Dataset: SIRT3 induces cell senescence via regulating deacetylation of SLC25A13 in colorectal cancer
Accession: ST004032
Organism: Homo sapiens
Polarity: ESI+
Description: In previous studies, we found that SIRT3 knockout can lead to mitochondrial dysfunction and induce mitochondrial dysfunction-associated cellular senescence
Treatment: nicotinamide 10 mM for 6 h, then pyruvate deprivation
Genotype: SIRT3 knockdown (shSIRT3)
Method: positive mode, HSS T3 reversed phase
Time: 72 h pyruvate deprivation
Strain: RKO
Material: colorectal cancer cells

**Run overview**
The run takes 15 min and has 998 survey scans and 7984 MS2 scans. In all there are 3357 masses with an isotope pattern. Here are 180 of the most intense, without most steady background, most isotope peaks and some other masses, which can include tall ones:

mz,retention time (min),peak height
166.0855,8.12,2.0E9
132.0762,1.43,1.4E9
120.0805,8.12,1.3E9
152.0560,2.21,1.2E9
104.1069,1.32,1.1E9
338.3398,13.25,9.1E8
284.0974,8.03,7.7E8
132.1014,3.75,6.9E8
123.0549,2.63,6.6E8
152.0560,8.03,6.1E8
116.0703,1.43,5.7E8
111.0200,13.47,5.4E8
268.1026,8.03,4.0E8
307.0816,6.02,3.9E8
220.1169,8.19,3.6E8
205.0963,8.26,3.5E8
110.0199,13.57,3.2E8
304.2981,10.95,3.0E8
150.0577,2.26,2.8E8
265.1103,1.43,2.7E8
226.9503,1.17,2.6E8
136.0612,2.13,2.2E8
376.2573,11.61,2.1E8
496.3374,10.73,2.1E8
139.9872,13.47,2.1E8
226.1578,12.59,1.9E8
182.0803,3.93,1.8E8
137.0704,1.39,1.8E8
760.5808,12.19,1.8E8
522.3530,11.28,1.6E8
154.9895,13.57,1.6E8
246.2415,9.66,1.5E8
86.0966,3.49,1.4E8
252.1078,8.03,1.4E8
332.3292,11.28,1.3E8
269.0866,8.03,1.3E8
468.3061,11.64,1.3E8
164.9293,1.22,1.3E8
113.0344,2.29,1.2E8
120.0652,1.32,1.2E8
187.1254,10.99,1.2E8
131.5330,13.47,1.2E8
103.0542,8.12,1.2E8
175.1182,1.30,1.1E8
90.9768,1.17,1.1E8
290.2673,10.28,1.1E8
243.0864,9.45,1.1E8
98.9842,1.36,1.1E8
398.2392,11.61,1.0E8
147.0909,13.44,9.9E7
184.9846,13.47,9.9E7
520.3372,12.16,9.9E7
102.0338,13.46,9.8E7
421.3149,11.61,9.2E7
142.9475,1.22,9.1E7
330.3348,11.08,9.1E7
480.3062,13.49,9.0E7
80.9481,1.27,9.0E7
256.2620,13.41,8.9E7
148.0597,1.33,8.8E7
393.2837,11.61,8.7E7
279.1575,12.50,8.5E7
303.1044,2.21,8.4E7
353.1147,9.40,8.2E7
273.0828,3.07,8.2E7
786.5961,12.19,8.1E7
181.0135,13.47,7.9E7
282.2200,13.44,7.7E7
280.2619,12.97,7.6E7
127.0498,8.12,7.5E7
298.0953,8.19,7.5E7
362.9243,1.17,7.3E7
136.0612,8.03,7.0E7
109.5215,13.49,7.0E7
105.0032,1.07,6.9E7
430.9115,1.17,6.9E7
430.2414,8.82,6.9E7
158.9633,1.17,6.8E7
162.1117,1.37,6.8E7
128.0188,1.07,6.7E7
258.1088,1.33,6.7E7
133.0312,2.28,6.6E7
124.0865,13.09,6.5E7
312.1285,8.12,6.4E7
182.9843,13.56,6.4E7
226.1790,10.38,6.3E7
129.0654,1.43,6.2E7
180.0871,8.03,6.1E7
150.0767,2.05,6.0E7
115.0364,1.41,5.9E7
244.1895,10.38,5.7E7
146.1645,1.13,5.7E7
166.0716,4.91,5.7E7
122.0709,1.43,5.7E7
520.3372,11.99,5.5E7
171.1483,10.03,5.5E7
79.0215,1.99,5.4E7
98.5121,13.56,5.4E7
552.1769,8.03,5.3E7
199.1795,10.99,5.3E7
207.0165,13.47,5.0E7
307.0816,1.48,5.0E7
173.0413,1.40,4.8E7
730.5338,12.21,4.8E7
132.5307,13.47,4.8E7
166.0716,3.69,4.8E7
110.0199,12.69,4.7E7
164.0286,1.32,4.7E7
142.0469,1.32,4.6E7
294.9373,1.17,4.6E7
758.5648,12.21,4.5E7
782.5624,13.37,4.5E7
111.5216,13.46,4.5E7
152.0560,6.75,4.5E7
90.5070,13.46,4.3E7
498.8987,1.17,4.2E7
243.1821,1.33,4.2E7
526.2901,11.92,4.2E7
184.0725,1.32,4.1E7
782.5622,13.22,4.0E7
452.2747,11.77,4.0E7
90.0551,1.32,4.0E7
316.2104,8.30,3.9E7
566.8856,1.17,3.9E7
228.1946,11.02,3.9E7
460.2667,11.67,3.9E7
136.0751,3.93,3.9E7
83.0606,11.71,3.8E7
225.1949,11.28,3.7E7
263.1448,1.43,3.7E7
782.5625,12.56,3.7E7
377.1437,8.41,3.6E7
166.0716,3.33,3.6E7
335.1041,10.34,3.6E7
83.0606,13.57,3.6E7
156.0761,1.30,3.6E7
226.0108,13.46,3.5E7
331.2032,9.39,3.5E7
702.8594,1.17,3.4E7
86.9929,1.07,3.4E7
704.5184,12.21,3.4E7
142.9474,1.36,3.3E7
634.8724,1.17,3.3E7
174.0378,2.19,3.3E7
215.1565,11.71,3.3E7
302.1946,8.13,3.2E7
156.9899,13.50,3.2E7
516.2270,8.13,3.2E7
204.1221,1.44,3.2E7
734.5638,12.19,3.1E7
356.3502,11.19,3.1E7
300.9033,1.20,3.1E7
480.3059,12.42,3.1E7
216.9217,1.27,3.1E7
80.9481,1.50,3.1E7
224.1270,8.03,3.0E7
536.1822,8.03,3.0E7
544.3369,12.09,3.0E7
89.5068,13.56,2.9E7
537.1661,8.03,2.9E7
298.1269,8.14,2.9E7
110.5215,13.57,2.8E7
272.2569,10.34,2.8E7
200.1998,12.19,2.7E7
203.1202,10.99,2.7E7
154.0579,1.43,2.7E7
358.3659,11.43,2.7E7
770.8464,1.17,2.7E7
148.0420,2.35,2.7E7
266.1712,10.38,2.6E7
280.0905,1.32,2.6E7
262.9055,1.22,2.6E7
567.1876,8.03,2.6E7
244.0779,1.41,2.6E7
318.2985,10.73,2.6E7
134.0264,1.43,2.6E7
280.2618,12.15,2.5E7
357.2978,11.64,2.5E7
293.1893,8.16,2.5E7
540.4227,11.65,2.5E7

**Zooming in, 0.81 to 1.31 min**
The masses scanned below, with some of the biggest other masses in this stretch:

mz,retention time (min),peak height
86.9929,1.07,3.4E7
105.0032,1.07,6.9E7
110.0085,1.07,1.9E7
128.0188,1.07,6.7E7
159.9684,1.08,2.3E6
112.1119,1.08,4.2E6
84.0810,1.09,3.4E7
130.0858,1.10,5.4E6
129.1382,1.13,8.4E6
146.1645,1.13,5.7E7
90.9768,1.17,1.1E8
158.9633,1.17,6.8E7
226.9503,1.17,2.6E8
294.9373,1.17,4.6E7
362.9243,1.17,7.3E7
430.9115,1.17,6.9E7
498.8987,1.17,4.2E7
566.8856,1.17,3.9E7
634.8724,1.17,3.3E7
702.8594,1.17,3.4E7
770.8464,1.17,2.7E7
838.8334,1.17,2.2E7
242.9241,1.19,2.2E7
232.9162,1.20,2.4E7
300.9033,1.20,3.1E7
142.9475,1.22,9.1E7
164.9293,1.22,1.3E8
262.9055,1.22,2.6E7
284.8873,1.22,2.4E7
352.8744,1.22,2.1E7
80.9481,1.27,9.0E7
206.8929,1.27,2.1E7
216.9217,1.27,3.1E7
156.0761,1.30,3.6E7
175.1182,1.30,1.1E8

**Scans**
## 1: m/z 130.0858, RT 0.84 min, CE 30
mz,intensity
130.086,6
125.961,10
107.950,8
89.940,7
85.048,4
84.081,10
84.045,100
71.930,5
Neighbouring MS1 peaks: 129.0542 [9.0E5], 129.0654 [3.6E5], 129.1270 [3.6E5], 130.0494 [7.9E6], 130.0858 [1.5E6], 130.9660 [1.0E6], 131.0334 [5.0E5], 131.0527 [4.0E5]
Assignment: Ion formula C6H12NO2+; adduct and structure open.
Peaks:
- 84.045 = C4H6NO+ (C2H6O lost)
- 84.081 = C5H10N+ (CH2O2 lost)
- 130.086 = precursor

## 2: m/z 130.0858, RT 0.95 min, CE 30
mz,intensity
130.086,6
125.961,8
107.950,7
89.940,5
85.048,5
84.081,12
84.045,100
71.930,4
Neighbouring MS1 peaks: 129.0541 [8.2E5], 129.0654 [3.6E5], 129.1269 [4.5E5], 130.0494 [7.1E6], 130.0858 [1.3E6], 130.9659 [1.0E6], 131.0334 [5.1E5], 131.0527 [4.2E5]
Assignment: Ion formula C6H12NO2+; adduct and structure open.
Peaks:
- 84.045 = C4H6NO+ (C2H6O lost)
- 84.081 = C5H10N+ (CH2O2 lost)
- 130.086 = precursor

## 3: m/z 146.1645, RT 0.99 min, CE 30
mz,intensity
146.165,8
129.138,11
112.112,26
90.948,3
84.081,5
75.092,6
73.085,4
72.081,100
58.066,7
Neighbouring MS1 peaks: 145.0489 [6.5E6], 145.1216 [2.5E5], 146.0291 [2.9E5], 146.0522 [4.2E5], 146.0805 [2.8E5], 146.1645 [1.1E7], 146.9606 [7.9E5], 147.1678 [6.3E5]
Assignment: Neutral formula C7H19N3 ([M+H]+); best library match spermidine, SMILES NCCCCNCCCN. Compound class: Organic nitrogen compounds / Organonitrogen compounds.
Peaks:
- 58.066 = C3H8N+ (C4H12N2 lost)
- 72.081 = C4H10N+ (C3H10N2 lost)
- 75.092 = C3H11N2+ (C4H9N lost)
- 129.138 = C7H17N2+ (NH3 lost)
- 146.165 = precursor

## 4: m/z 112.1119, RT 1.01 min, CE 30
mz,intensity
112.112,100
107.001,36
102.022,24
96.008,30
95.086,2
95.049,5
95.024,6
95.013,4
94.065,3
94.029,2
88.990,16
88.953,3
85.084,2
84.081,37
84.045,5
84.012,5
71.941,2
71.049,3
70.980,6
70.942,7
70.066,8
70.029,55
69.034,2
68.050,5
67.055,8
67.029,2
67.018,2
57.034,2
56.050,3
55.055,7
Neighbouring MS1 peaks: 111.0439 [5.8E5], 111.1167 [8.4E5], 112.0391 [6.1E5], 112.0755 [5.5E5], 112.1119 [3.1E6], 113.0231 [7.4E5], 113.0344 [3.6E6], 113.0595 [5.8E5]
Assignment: Best ion formula, uncertain: C7H14N+. Another ion of the same compound would help confirm this.

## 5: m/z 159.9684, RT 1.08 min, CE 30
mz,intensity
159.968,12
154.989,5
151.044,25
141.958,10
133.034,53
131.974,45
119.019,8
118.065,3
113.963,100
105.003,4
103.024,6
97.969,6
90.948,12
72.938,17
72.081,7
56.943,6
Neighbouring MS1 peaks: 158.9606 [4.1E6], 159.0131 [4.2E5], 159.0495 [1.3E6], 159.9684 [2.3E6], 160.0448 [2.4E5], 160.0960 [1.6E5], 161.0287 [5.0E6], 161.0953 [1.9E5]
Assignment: Mass differences fit CO to 131.974, CH2O2 to 113.963.

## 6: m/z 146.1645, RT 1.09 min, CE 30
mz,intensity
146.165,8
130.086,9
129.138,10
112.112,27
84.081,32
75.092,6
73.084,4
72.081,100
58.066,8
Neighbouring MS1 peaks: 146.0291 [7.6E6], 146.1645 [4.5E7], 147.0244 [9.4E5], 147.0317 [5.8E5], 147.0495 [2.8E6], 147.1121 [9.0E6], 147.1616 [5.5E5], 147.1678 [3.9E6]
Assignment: [M+H]+, C7H19N3, NCCCCNCCCN, spermidine [level 2]. Compound class: Organic nitrogen compounds / Organonitrogen compounds.
Peaks:
- 58.066 = C3H8N+ (C4H12N2 lost)
- 72.081 = C4H10N+ (C3H10N2 lost)
- 75.092 = C3H11N2+ (C4H9N lost)
- 129.138 = C7H17N2+ (NH3 lost)
- 146.165 = precursor

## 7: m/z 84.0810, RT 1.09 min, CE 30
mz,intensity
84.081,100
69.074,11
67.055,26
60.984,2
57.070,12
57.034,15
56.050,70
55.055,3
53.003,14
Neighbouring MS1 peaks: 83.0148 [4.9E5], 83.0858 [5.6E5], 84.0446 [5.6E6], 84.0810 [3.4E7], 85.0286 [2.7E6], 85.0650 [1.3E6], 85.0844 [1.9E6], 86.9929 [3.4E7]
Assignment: C5H10N+; most likely C5H9N as [M+H]+. No structure assigned.
Peaks:
- 56.050 = C3H6N+ (C2H4 lost)
- 57.070 = C4H9+ (HCN lost)
- 67.055 = C5H7+ (NH3 lost)
- 84.081 = precursor
Possible structures for C5H9N [M+H]+ (probability):
- Pentanenitrile, CCCCC#N, p=31%
- 2-methyl-3-methylideneazetidine, C=C1CNC1C, p=4%
- something else, p=65%

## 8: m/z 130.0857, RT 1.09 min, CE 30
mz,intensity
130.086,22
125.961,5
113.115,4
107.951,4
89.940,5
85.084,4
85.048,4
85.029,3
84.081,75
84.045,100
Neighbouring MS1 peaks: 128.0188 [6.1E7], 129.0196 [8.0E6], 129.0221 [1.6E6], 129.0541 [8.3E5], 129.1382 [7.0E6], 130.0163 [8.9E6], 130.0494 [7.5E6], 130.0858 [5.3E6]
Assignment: [M+H]+ of C6H11NO2; best candidate, uncertain: Pipecolic acid, O=C(O)C1CCCCN1. Class: Carboxylic acids and derivatives. The spectrum may be mixed.
Peaks:
- 84.045 = C4H6NO+ (C2H6O lost)
- 84.081 = C5H10N+ (CH2O2 lost)
- 130.086 = precursor
Possible structures for C6H11NO2 [M+H]+ (probability):
- Pipecolic acid, O=C(O)C1CCCCN1, p=51%
- something else, p=49%

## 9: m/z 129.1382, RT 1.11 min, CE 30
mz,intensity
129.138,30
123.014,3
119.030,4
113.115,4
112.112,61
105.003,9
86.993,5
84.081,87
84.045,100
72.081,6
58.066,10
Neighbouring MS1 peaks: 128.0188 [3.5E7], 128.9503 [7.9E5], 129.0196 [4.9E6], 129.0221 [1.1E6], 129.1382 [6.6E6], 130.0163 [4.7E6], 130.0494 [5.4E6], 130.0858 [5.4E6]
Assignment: Appears at about the same time as scan 3, and together they fit one molecule, C7H19N3, as [M+H]+ there and [M+H-NH3]+ here. So this ion is probably C7H17N2+.
Peaks:
- 58.066 = C3H8N+ (C4H9N lost)
- 72.081 = C4H10N+ (C3H7N lost)
- 84.081 = C5H10N+ (C2H7N lost)
- 112.112 = C7H14N+ (NH3 lost)
- 129.138 = precursor
Possible structures for C7H16N2 [M+H]+ (probability):
- 3-pyrrolidin-1-ylpropan-1-amine, NCCCN1CCCC1, p=12%
- 1,5-diazonane, C1CCNCCCNC1, p=4%
- something else, p=84%

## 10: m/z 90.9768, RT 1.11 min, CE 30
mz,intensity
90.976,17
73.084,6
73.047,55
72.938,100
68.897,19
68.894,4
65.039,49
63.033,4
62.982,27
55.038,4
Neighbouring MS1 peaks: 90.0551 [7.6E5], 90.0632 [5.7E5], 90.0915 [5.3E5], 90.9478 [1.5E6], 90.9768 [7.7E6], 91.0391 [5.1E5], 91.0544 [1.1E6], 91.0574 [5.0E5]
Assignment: Mass differences fit CO to 62.982.

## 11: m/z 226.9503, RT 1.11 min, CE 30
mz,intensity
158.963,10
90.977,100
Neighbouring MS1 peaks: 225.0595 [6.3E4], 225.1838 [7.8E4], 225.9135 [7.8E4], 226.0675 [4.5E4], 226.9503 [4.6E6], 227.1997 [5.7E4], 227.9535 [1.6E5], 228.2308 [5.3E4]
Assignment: Likely salt cluster ion.

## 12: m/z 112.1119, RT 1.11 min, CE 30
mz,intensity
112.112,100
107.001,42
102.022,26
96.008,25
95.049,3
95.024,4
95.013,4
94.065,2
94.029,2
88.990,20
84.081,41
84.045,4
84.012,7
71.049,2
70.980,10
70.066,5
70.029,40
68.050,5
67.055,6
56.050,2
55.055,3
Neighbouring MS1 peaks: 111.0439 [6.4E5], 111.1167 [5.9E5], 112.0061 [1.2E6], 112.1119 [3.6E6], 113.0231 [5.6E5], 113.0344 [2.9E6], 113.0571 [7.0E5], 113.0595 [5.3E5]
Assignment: Best ion formula, uncertain: C7H14N+. This spectrum alone may not be enough to confirm it. Much of the strong signal is not assigned to this ion.

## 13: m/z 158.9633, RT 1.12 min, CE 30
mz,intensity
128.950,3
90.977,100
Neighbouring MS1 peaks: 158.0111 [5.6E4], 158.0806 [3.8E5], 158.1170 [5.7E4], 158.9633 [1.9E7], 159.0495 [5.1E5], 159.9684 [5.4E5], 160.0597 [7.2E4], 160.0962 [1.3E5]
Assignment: Likely salt cluster ion.

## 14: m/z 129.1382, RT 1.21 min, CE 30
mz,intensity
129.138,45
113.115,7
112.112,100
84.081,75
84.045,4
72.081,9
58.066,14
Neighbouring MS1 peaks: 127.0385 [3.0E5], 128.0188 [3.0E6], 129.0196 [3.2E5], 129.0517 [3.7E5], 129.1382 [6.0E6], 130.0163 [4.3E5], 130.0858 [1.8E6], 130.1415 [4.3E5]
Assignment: This mass peaks at the same time as that of scan 3, and the two masses fit one molecule, C7H19N3, as [M+H]+ there and [M+H-NH3]+ here. So this ion is probably C7H17N2+.
Peaks:
- 58.066 = C3H8N+ (C4H9N lost)
- 72.081 = C4H10N+ (C3H7N lost)
- 84.081 = C5H10N+ (C2H7N lost)
- 112.112 = C7H14N+ (NH3 lost)
- 129.138 = precursor

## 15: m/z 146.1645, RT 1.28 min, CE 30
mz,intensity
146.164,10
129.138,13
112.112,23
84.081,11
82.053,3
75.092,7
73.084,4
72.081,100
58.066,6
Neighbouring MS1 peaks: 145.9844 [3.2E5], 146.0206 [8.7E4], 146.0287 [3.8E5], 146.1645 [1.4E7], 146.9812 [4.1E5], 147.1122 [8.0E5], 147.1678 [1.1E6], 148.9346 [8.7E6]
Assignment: [M+H]+ of spermidine (C7H19N3); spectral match. C(N)CCCNCCCN. Compound class: Organic nitrogen compounds > Organonitrogen compounds.
Peaks:
- 58.066 = C3H8N+ (C4H12N2 lost)
- 72.081 = C4H10N+ (C3H10N2 lost)
- 75.092 = C3H11N2+ (C4H9N lost)
- 129.138 = C7H17N2+ (NH3 lost)
- 146.164 = precursor

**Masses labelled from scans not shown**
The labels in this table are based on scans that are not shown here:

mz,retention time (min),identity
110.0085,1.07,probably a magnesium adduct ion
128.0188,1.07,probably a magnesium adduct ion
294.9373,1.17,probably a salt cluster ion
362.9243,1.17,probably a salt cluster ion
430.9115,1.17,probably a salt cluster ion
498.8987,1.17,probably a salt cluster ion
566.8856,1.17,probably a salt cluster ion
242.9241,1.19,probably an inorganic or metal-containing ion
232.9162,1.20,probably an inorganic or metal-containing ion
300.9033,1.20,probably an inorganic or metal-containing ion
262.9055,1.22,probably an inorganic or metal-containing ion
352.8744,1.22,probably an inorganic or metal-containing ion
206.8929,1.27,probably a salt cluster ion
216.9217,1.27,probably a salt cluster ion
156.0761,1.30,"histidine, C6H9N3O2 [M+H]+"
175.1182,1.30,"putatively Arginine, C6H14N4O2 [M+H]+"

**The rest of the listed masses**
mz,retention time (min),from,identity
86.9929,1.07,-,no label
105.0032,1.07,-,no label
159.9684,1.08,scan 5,no label
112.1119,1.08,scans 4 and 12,tentatively C7H14N+
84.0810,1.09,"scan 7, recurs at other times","probably C5H9N [M+H]+ (perhaps background, or a peak's tail)"
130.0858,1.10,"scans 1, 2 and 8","tentatively Pipecolic acid, C6H11NO2 [M+H]+ (the spectrum may be mixed)"
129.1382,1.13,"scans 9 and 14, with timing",probably [M+H-NH3]+ of the molecule that gives 146.1645 (putatively spermidine)
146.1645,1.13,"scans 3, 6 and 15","putatively spermidine, C7H19N3 [M+H]+"
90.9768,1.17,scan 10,no label
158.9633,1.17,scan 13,probably a salt cluster ion
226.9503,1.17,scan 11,probably a salt cluster ion
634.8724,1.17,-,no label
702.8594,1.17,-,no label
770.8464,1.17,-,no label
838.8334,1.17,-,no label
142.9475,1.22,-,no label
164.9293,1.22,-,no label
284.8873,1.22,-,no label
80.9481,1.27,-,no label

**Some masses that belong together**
- At 1.13 min, 2 masses probably come from one molecule, putatively spermidine (C7H19N3): 146.1645 [M+H]+ and 129.1382 [M+H-NH3]+.